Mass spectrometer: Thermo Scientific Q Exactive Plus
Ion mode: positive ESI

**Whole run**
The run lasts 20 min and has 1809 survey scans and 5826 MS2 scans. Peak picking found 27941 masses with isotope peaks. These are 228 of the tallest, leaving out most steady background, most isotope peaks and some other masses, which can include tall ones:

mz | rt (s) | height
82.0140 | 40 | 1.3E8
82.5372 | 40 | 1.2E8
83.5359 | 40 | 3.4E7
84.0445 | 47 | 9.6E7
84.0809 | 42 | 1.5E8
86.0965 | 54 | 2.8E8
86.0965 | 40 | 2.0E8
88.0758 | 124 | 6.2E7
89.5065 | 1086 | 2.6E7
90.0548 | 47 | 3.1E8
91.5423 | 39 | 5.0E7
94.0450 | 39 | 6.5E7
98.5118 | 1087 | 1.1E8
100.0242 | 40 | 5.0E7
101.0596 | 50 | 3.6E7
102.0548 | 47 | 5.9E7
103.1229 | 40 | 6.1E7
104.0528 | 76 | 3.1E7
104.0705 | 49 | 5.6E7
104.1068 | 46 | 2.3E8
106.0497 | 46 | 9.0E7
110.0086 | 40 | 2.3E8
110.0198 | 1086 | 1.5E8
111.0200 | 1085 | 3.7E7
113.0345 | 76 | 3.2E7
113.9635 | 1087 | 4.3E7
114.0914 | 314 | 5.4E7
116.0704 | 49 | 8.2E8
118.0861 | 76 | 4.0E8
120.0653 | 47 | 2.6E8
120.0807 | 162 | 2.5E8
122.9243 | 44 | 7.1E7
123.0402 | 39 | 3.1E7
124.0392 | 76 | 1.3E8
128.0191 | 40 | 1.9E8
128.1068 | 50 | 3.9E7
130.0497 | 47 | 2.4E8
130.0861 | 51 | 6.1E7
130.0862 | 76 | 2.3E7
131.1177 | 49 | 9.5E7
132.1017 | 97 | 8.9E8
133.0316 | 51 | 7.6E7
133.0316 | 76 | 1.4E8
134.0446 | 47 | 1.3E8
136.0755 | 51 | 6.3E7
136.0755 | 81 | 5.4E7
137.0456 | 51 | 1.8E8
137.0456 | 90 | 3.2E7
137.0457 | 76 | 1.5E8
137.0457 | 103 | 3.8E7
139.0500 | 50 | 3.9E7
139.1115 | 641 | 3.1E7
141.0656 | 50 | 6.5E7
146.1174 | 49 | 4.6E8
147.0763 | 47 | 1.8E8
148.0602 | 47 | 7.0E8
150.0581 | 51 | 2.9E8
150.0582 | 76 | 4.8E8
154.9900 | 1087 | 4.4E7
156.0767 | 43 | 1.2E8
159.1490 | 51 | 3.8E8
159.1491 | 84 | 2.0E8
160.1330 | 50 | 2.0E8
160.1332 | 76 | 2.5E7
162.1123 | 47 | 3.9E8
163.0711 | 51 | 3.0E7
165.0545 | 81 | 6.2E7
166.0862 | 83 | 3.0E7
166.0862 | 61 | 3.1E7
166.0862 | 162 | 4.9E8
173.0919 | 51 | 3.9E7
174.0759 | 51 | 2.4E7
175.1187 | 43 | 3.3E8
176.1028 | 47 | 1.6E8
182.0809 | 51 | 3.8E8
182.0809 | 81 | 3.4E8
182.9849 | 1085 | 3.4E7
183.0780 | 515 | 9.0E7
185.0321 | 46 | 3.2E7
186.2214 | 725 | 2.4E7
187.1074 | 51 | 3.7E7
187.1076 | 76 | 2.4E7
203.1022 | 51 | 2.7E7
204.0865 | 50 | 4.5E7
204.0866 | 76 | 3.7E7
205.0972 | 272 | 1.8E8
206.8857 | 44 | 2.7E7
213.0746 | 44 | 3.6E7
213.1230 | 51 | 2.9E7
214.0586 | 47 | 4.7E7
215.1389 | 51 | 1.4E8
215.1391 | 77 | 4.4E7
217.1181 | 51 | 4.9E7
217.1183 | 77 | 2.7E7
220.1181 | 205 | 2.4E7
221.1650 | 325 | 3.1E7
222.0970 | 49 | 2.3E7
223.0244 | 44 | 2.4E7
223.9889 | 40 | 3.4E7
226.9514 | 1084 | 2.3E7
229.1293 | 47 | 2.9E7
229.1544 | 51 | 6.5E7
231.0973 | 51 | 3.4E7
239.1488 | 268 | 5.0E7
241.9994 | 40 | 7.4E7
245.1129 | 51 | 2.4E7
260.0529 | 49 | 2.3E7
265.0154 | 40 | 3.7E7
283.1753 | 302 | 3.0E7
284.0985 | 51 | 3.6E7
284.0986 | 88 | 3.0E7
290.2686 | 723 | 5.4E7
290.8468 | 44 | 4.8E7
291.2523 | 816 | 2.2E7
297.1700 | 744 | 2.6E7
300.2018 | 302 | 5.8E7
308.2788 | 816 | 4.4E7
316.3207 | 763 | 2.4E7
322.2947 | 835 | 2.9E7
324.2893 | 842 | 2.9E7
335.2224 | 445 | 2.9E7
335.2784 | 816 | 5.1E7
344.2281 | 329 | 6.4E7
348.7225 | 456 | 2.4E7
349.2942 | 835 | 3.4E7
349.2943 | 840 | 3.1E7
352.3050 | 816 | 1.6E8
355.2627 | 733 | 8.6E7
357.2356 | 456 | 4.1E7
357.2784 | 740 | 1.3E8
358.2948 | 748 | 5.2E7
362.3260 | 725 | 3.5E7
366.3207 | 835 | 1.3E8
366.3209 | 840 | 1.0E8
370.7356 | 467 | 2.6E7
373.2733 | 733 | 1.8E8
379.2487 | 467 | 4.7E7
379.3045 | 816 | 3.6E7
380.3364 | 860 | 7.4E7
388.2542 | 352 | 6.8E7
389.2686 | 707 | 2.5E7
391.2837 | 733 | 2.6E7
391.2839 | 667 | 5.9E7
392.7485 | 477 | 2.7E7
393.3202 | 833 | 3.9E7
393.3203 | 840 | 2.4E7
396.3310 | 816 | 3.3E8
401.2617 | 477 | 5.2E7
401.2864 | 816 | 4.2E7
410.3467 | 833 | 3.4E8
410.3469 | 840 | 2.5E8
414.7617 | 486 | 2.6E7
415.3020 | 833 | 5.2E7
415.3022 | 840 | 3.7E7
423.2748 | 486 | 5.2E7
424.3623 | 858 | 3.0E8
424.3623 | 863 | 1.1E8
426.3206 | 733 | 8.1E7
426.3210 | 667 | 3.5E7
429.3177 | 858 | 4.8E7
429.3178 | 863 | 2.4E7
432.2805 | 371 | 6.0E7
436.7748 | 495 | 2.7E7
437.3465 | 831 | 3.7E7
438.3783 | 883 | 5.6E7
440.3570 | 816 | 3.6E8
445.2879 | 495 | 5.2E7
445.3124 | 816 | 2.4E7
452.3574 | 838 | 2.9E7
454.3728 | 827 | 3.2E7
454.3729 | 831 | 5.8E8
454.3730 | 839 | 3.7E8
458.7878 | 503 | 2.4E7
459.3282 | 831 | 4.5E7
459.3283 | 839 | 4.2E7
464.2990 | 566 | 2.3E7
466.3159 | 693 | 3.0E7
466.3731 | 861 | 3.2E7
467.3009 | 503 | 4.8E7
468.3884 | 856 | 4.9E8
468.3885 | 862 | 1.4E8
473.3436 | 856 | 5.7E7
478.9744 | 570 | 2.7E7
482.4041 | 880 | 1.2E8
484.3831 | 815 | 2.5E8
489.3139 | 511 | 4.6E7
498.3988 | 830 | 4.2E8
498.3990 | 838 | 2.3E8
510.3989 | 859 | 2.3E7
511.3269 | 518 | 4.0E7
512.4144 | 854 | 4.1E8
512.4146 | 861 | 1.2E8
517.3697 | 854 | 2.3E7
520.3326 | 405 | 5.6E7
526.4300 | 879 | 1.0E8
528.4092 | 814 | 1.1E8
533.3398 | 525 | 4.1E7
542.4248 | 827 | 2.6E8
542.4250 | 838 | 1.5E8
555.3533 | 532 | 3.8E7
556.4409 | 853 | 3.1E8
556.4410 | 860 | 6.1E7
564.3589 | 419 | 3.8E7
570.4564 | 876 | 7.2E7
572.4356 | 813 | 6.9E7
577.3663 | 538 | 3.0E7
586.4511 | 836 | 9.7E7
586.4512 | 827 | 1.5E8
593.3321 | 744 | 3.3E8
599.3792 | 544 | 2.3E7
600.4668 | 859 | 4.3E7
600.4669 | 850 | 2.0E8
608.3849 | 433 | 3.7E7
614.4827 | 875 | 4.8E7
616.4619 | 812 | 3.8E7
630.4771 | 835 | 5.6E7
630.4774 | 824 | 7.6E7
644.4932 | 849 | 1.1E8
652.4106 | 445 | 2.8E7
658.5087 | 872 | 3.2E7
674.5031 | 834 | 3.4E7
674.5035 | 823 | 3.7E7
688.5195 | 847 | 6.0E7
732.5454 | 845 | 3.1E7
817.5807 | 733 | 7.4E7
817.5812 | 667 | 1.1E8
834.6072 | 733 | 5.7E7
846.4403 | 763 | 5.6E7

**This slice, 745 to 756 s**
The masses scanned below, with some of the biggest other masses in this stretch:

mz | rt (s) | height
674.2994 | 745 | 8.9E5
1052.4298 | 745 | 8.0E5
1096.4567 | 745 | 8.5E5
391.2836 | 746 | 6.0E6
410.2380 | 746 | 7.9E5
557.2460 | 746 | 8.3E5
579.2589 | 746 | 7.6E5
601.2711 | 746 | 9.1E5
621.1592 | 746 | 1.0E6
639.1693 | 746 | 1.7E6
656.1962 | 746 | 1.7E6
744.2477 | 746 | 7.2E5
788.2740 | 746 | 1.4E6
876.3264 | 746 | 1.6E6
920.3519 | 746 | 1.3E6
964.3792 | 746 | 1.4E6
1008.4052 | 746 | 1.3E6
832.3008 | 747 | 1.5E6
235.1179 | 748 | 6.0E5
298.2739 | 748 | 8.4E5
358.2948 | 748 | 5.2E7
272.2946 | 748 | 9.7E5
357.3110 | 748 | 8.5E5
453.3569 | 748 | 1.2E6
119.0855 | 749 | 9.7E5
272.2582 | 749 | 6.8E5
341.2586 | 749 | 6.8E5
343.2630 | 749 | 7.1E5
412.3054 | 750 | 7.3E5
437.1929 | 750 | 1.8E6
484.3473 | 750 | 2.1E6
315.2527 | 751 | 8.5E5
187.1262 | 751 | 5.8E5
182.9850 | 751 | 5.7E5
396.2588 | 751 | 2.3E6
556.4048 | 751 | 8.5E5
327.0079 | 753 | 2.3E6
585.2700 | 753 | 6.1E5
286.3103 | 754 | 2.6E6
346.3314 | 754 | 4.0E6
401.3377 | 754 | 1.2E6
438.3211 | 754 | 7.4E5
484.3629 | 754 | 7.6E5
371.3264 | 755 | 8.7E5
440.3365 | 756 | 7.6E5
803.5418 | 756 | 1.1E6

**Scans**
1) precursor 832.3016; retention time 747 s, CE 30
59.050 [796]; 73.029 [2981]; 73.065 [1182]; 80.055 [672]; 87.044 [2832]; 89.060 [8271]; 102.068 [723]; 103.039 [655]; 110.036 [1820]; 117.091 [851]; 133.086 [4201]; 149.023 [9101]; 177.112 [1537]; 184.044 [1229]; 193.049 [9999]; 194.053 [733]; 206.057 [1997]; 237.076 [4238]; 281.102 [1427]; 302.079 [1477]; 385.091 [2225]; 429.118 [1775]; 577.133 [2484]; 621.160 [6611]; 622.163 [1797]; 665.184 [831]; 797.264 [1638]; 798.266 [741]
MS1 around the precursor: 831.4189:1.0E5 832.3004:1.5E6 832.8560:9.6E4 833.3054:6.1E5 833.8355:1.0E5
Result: Tentative composition C40H50NO18+. (p = 0.68).
Annotated peaks: 797.264 C40H45O17+ loss of H2O + NH3; 429.118 C22H21O9+; 385.091 C20H17O8+; 302.079 C16H14O6+•; 281.102 C14H17O6+; 237.076 C12H13O5+; 206.057 C11H10O4+•; 193.049 C10H9O4+; 177.112 C8H17O4+; 149.023 C8H5O3+; 117.091 C6H13O2+; 110.036 C6H6O2+•; 103.039 C4H7O3+; 89.060 C4H9O2+; 87.044 C4H7O2+; 73.065 C4H9O+; 73.029 C3H5O2+; 59.050 C3H7O+
Chance of each structure for C40H46O18 [M+NH4]+: 14% O=C(OCCOCCO)c1ccc(C(=O)OCCOCCOC(=O)c2ccc(C(=O)OCCOCCOC(=O)c3ccc(C(=O)OCCOCCO)cc3)cc2)cc1; 3% O=C(OCCOCCOCCO)c1ccc(C(=O)OCCOC(=O)c2ccc(C(=O)OCCOC(=O)c3ccc(C(=O)OCCOCCOCCO)cc3)cc2)cc1 (in silico); 83% not listed

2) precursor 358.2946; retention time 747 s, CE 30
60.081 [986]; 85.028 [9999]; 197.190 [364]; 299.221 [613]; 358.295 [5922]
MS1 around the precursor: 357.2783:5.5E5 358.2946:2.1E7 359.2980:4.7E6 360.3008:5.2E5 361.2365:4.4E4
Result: CAR 13:0, C20H39NO4, [M+H]+; acylcarnitine by its class-specific fragments. The spectrum gives chain length, not branching or attachment site.
Annotated peaks: 358.295 precursor; 299.221 C17H31O4+ loss of C3H9N; 85.028 C4H5O2+; 60.081 C3H10N+

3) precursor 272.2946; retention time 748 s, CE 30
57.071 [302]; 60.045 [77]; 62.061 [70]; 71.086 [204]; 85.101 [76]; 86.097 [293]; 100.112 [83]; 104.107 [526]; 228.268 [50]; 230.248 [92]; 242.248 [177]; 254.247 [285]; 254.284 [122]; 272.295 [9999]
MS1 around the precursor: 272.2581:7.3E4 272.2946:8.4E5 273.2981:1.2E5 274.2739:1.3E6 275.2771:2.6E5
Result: Ion C17H38NO+, likely [M+H]+ of C17H37NO; structure open. (p = 0.85).
Annotated peaks: 272.295 precursor; 254.284 C17H36N+ loss of H2O; 242.248 C15H32NO+ loss of C2H6; 230.248 C14H32NO+ loss of C3H6; 228.268 C15H34N+ loss of C2H4O; 104.107 C5H14NO+; 100.112 C6H14N+; 86.097 C5H12N+; 85.101 C6H13+; 71.086 C5H11+; 62.061 C2H8NO+; 60.045 C2H6NO+; 57.071 C4H9+
Chance of each structure for C17H37NO [M+H]+: 38% 2-[dodecyl(propyl)amino]ethanol, CCCCCCCCCCCCN(CCC)CCO; 62% not listed

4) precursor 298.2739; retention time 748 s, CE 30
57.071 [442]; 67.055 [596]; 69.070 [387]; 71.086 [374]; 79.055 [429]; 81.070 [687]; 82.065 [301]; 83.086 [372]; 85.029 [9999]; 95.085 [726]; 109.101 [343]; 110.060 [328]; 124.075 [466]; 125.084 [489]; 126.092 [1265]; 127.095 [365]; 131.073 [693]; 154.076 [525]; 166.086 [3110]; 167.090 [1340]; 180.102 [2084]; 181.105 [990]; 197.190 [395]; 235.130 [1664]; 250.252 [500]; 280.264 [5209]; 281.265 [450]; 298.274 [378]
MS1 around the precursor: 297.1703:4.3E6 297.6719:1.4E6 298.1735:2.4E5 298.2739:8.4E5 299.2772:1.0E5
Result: Ion C18H36NO2+, likely [M+H]+ of C18H35NO2; structure open. (p = 0.93).
Annotated peaks: 298.274 precursor; 280.264 C18H34NO+ loss of H2O; 250.252 C17H32N+ loss of CH4O2; 126.092 C7H12NO+; 124.075 C7H10NO+; 95.085 C7H11+; 85.029 C4H5O2+; 81.070 C6H9+; 79.055 C6H7+; 67.055 C5H7+; 57.071 C4H9+

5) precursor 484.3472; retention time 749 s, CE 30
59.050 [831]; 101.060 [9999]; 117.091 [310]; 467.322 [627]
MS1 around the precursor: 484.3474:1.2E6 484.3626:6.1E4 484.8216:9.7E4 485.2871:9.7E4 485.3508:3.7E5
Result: Ion C23H50NO9+, likely [M+NH4]+ of C23H46O9; structure open. (p = 0.97).
Annotated peaks: 467.322 C23H47O9+ loss of NH3; 101.060 C5H9O2+; 59.050 C3H7O+
Chance of each structure for C23H46O9 [M+NH4]+: 10% CC(=O)OC(C)COC(C)COC(C)COC(C)COC(C)COC(C)COC(C)CO (in silico); 9% CC(=O)OCC(C)OCC(C)OCC(C)OCC(C)OCC(C)OCC(C)OCC(C)O (in silico); 81% not listed

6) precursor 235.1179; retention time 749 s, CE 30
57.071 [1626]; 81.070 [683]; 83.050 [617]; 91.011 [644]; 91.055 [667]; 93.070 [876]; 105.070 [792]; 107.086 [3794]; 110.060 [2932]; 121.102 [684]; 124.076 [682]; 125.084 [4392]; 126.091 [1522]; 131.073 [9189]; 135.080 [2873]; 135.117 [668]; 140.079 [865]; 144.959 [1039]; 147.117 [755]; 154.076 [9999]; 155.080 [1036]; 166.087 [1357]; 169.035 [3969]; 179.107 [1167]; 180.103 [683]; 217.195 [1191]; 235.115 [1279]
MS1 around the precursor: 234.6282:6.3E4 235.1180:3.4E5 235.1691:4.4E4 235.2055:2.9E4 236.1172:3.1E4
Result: Tentative composition C10H19O6+. This scan alone may not settle the call. Some main peaks are unassigned, so the spectrum may be mixed.

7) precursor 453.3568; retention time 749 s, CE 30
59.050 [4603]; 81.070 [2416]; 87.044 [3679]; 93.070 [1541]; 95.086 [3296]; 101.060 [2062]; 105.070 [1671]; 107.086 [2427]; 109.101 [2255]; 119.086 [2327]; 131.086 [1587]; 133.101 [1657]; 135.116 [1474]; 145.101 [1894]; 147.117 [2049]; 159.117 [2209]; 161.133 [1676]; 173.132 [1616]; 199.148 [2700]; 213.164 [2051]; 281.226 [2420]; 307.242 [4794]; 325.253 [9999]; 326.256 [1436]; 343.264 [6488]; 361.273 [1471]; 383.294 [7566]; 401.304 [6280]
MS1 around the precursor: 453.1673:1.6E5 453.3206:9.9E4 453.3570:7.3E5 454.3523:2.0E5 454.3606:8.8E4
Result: Ion C27H49O5+, likely [M+H]+ of C27H48O5; structure open. (p = 0.96). Likely class: Steroids and steroid derivatives.
Annotated peaks: 401.304 C26H41O3+; 383.294 C26H39O2+; 213.164 C16H21+; 199.148 C15H19+; 173.132 C13H17+; 161.133 C12H17+; 159.117 C12H15+; 147.117 C11H15+; 145.101 C11H13+; 135.116 C10H15+; 131.086 C10H11+; 119.086 C9H11+; 109.101 C8H13+; 107.086 C8H11+; 105.070 C8H9+; 101.060 C5H9O2+; 95.086 C7H11+; 93.070 C7H9+; 87.044 C4H7O2+; 81.070 C6H9+; 59.050 C3H7O+
Chance of each structure for C27H48O5 [M+H]+: 49% 5b-Cholestane-3a,7a,12a,23R,25-pentol, CC(CC(O)CC(C)(C)O)C1CCC2C3C(O)CC4CC(O)CCC4(C)C3CC(O)C12C; 51% not listed

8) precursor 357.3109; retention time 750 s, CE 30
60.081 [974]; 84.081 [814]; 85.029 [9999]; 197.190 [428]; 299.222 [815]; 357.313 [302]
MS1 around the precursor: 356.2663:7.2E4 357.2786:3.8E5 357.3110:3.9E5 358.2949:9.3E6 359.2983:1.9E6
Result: Composition C20H41N2O3+; not identified further. (p = 0.98) Likely class: Carboxylic acids and derivatives. This scan alone may not settle the call. The spectrum may be mixed.
Annotated peaks: 357.313 precursor; 197.190 C13H25O+; 85.029 C4H5O2+; 84.081 C5H10N+; 60.081 C3H10N+
Chance of each structure for C20H40N2O3 [M+H]+: 19% N6-myristoyl lysine, CCCCCCCCCCCCCC(=O)NCCCCC(N)C(=O)O; 5% Lys-C14:0, CCCCCCCCCCCCCC(=O)NC(CCCCN)C(=O)O; 76% not listed

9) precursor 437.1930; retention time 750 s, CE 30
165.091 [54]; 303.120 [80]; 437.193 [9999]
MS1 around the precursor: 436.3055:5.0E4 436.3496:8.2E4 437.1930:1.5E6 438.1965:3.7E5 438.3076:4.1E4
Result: Tentative composition C24H30NaO6+. This scan alone may not settle the call. (p = 0.84).
Annotated peaks: 437.193 precursor; 303.120 C15H20NaO5+; 165.091 C10H13O2+
Chance of each structure for C24H30O6 [M+Na]+: 18% Dimethyldibenzylidene sorbitol, Cc1ccc(C2OC3COC(c4ccc(C)c(C)c4)OC3C(C(O)CO)O2)cc1C; 4% CCc1ccc(C2OC3COC(c4ccc(CC)cc4)OC3C(C(O)CO)O2)cc1; 78% not listed

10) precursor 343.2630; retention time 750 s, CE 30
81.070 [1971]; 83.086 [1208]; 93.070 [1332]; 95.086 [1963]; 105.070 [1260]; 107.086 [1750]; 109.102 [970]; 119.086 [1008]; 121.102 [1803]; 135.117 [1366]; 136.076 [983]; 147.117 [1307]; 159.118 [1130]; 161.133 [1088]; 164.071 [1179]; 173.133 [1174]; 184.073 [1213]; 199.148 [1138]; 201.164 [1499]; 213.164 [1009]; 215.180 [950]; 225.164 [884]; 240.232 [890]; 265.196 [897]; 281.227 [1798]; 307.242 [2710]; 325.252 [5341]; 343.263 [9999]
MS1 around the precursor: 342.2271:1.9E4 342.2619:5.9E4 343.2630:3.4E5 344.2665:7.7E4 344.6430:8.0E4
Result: Composition C23H35O2+; not identified further. (p = 1.00).
Annotated peaks: 343.263 precursor; 325.252 C23H33O+ loss of H2O; 307.242 C23H31+ loss of 2 H2O; 281.227 C21H29+ loss of C2H6O2; 265.196 C20H25+; 225.164 C17H21+; 215.180 C16H23+; 213.164 C16H21+; 201.164 C15H21+; 199.148 C15H19+; 173.133 C13H17+; 161.133 C12H17+; 159.118 C12H15+; 147.117 C11H15+; 135.117 C10H15+; 121.102 C9H13+; 119.086 C9H11+; 109.102 C8H13+; 107.086 C8H11+; 105.070 C8H9+; 95.086 C7H11+; 93.070 C7H9+; 83.086 C6H11+; 81.070 C6H9+

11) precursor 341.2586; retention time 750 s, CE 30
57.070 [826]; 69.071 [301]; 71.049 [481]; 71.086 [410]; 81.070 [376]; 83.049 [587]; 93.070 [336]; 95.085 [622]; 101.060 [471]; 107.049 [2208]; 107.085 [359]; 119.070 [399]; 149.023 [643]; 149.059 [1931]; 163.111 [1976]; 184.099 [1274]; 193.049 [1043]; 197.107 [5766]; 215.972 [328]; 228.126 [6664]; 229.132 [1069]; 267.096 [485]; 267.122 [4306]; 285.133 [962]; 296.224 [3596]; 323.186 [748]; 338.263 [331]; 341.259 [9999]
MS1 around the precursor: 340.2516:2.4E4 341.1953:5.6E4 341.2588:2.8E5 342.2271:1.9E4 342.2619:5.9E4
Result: Ion C22H33N2O+, likely [M+H]+ of C22H32N2O; structure open. This scan alone may not settle the call. (p = 0.82).
Annotated peaks: 341.259 precursor; 296.224 C20H28N2+•; 228.126 C14H16N2O+•; 197.107 C13H13N2+; 184.099 C12H12N2+•; 163.111 C11H15O+; 107.085 C8H11+; 107.049 C7H7O+; 95.085 C7H11+; 93.070 C7H9+; 83.049 C5H7O+; 81.070 C6H9+; 71.086 C5H11+; 71.049 C4H7O+; 69.071 C5H9+; 57.070 C4H9+

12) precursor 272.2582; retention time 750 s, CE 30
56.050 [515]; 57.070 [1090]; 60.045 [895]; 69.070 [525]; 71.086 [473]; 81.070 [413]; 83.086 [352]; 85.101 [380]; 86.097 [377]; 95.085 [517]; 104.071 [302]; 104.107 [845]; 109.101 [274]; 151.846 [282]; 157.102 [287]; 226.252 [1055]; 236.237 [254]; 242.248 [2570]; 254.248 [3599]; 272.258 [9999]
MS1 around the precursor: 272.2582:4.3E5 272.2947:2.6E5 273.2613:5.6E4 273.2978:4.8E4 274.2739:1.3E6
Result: Composition C16H34NO2+; not identified further. (p = 1.00).
Annotated peaks: 272.258 precursor; 254.248 C16H32NO+ loss of H2O; 242.248 C15H32NO+ loss of CH2O; 236.237 C16H30N+ loss of 2 H2O; 226.252 C15H32N+ loss of CH2O2; 109.101 C8H13+; 104.107 C5H14NO+; 104.071 C4H10NO2+; 95.085 C7H11+; 86.097 C5H12N+; 85.101 C6H13+; 83.086 C6H11+; 81.070 C6H9+; 71.086 C5H11+; 69.070 C5H9+; 60.045 C2H6NO+; 57.070 C4H9+; 56.050 C3H6N+

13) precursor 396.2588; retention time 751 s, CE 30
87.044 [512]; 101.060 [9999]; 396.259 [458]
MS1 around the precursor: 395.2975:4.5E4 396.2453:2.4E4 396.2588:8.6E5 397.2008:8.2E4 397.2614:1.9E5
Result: Ion C18H38NO8+, likely [M+NH4]+ of C18H34O8; structure open. This scan alone may not settle the call. (p = 0.75).
Annotated peaks: 396.259 precursor; 101.060 C5H9O2+; 87.044 C4H7O2+

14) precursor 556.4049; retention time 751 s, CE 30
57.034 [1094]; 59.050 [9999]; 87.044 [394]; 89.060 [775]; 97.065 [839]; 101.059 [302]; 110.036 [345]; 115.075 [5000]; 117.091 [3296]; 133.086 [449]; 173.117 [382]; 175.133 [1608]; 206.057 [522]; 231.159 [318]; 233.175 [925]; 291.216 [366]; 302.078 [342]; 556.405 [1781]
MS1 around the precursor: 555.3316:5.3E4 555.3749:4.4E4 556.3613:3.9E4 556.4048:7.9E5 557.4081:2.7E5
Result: Ion C27H58NO10+, likely [M+NH4]+ of C27H54O10; structure open. (p = 0.93).
Annotated peaks: 556.405 precursor; 233.175 C12H25O4+; 175.133 C9H19O3+; 117.091 C6H13O2+; 115.075 C6H11O2+; 97.065 C6H9O+; 89.060 C4H9O2+; 59.050 C3H7O+; 57.034 C3H5O+
Chance of each structure for C27H54O10 [M+NH4]+: 11% CC(O)COC(C)COC(C)COC(C)COC(C)COC(C)COC(C)COC(C)COCC1CO1 (in silico); 3% CC(CO)OCC(C)OCC(C)OCC(C)OCC(C)OCC(C)OCC(C)OCC(C)OCC1CO1 (in silico); 86% not listed

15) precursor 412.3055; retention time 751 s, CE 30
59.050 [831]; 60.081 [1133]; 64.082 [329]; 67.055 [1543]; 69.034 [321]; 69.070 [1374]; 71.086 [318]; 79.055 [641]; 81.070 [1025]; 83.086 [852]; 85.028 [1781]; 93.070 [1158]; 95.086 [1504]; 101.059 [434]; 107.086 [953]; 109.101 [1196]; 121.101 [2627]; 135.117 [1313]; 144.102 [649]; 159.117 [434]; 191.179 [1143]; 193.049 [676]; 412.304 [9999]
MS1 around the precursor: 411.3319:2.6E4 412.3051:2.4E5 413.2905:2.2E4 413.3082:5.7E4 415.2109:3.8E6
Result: Fragments are those of a acylcarnitine. Mass fits CAR 16:2;O, C23H41NO5, as [M+H]+. The places of the oxygens and of any double bond are not determined.
Annotated peaks: 412.304 precursor; 193.049 C10H9O4+; 191.179 C14H23+; 159.117 C12H15+; 144.102 C7H14NO2+; 135.117 C10H15+; 121.101 C9H13+; 109.101 C8H13+; 107.086 C8H11+; 101.059 C5H9O2+; 95.086 C7H11+; 93.070 C7H9+; 85.028 C4H5O2+; 83.086 C6H11+; 81.070 C6H9+; 79.055 C6H7+; 71.086 C5H11+; 69.070 C5H9+; 69.034 C4H5O+; 67.055 C5H7+; 60.081 C3H10N+; 59.050 C3H7O+

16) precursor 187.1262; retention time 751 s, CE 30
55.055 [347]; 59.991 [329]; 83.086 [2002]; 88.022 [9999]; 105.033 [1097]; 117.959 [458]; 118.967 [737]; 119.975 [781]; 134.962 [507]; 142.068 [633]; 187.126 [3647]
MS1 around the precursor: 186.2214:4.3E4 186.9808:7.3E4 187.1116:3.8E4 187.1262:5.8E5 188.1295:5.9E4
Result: Likely 3-cyclohexyl-1,1-dimethylthiourea, CN(C)C(=S)NC1CCCCC1 (C9H18N2S, [M+H]+). (p = 0.72).
Annotated peaks: 187.126 precursor; 142.068 C7H12NS+ loss of C2H7N; 88.022 C3H6NS+ loss of C6H13N; 83.086 C6H11+
Chance of each structure for C9H18N2S [M+H]+: 72% 3-cyclohexyl-1,1-dimethylthiourea, CN(C)C(=S)NC1CCCCC1; 28% not listed

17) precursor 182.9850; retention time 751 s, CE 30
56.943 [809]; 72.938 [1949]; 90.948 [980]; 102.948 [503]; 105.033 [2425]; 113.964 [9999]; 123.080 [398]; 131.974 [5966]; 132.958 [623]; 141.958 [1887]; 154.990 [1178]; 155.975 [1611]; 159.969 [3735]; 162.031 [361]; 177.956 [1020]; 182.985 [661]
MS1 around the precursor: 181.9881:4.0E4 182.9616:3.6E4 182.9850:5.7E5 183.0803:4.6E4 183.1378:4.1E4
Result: Likely inorganic or metal-containing ion. (p = 0.80)

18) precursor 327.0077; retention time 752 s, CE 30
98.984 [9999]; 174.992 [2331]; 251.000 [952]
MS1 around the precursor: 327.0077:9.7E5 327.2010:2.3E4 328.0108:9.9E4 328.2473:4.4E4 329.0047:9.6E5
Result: Tentative composition C9H19Cl3O4P+. (p = 0.80).
Chance of each structure for C9H18Cl3O4P [M+H]+: 19% Tris(2-chloropropyl) phosphate, CC(Cl)COP(=O)(OCC(C)Cl)OCC(C)Cl; 17% Tris(1-chloro-2-propyl)phosphate, CC(CCl)OP(=O)(OC(C)CCl)OC(C)CCl; 6% bis(1-chloropropan-2-yl) 2-chloropropyl phosphate, CC(Cl)COP(=O)(OC(C)CCl)OC(C)CCl; 4% 1-chloropropan-2-yl bis(2-chloropropyl) phosphate, CC(Cl)COP(=O)(OCC(C)Cl)OC(C)CCl; 4% Tris(3-chloropropyl) phosphate, O=P(OCCCCl)(OCCCCl)OCCCCl; 50% not listed

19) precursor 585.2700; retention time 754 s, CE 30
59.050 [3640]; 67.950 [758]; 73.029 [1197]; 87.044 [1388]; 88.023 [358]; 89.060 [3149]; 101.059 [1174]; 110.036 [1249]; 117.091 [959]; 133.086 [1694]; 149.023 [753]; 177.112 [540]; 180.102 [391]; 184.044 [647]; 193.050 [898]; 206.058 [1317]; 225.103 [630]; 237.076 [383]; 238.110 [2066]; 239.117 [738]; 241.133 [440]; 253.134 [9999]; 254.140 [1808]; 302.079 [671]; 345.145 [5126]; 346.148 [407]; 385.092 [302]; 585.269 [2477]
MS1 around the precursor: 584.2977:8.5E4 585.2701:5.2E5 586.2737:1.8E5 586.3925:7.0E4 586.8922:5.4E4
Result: Ion C33H37N4O6+, likely [M+H]+ of C33H36N4O6; structure open. (p = 0.85). Likely class: Tetrapyrroles and derivatives.
Annotated peaks: 585.269 precursor; 345.145 C18H21N2O5+; 253.134 C16H17N2O+; 241.133 C15H17N2O+; 239.117 C15H15N2O+; 238.110 C15H14N2O+•; 225.103 C14H13N2O+; 193.050 C10H9O4+; 149.023 C8H5O3+; 117.091 C6H13O2+; 110.036 C6H6O2+•; 101.059 C5H9O2+; 87.044 C4H7O2+; 73.029 C3H5O2+; 59.050 C3H7O+
Chance of each structure for C33H36N4O6 [M+H]+: 8% C=CC1=C(C)C(=Cc2[nH]c(Cc3[nH]c(C=C4NC(=O)C(C)=C4CCC(=O)O)c(CCC(=O)O)c3C)c(C)c2C=C)NC1=O; 6% C=CC1=C(C)C(=O)NC1=Cc1[nH]c(Cc2[nH]c(C=C3NC(=O)C(C)=C3CCC(=O)O)c(CCC(=O)O)c2C)c(C)c1C=C; 6% C=CC1=C(C)C(=O)NC1=Cc1[nH]c(Cc2[nH]c(C=C3NC(=O)C(C)=C3CCC(=O)O)c(CCC(=O)O)c2C)c(C=C)c1C; 80% not listed

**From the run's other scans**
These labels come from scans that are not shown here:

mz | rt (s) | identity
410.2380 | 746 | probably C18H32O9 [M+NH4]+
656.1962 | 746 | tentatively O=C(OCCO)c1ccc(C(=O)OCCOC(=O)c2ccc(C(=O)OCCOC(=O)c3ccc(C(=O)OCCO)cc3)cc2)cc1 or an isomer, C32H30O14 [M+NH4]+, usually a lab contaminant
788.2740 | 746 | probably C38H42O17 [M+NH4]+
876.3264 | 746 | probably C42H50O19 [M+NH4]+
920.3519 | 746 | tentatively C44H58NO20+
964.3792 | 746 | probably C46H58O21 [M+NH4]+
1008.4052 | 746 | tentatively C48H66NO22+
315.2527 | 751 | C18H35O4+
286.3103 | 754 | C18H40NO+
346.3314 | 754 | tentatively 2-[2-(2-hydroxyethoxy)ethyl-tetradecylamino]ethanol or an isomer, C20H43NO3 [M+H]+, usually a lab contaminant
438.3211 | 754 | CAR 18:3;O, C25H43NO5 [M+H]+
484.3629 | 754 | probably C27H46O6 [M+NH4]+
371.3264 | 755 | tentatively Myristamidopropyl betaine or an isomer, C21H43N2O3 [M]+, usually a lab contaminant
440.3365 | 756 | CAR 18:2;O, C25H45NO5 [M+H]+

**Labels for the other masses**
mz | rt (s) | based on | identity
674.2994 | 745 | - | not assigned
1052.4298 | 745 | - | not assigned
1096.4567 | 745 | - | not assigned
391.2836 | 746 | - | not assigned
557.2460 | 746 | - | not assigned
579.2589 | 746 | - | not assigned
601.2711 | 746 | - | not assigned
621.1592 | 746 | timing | probably [M+H-H2O]+ of the molecule that gives 656.1962 (C32H30O14), usually a lab contaminant
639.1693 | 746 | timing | probably [M+H]+ of the molecule that gives 656.1962 (C32H30O14), usually a lab contaminant
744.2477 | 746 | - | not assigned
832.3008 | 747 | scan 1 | tentatively C40H50NO18+
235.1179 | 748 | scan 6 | tentatively C10H19O6+ (the spectrum may be mixed)
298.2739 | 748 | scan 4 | probably C18H35NO2 [M+H]+
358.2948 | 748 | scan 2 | CAR 13:0, C20H39NO4 [M+H]+
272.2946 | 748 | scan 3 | probably C17H37NO [M+H]+
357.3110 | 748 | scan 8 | probably C20H41N2O3+ (the spectrum may be mixed)
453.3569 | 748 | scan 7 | probably C27H48O5 [M+H]+
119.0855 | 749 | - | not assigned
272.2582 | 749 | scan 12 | C16H34NO2+
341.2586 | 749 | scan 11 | probably C22H32N2O [M+H]+
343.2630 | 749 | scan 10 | C23H35O2+
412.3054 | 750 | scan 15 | CAR 16:2;O, C23H41NO5 [M+H]+
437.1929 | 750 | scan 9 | tentatively C24H30NaO6+
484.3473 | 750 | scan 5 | probably C23H46O9 [M+NH4]+
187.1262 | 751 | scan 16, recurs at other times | likely 3-cyclohexyl-1,1-dimethylthiourea, C9H18N2S [M+H]+ (perhaps background, or a peak's tail)
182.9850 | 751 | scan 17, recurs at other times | probably an inorganic or metal-containing ion (perhaps background, or a peak's tail)
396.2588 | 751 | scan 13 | probably C18H34O8 [M+NH4]+
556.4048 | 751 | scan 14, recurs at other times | probably C27H54O10 [M+NH4]+ (perhaps background, or a peak's tail)
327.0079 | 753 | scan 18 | tentatively C9H19Cl3O4P+
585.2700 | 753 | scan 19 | probably C33H36N4O6 [M+H]+
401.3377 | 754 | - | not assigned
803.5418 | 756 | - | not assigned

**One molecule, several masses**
- At 746 s, 3 masses probably come from one molecule, tentatively O=C(OCCO)c1ccc(C(=O)OCCOC(=O)c2ccc(C(=O)OCCOC(=O)c3ccc(C(=O)OCCO)cc3)cc2)cc1 or an isomer (C32H30O14), usually a lab contaminant: 656.1962 [M+NH4]+, 639.1693 [M+H]+ and 621.1592 [M+H-H2O]+.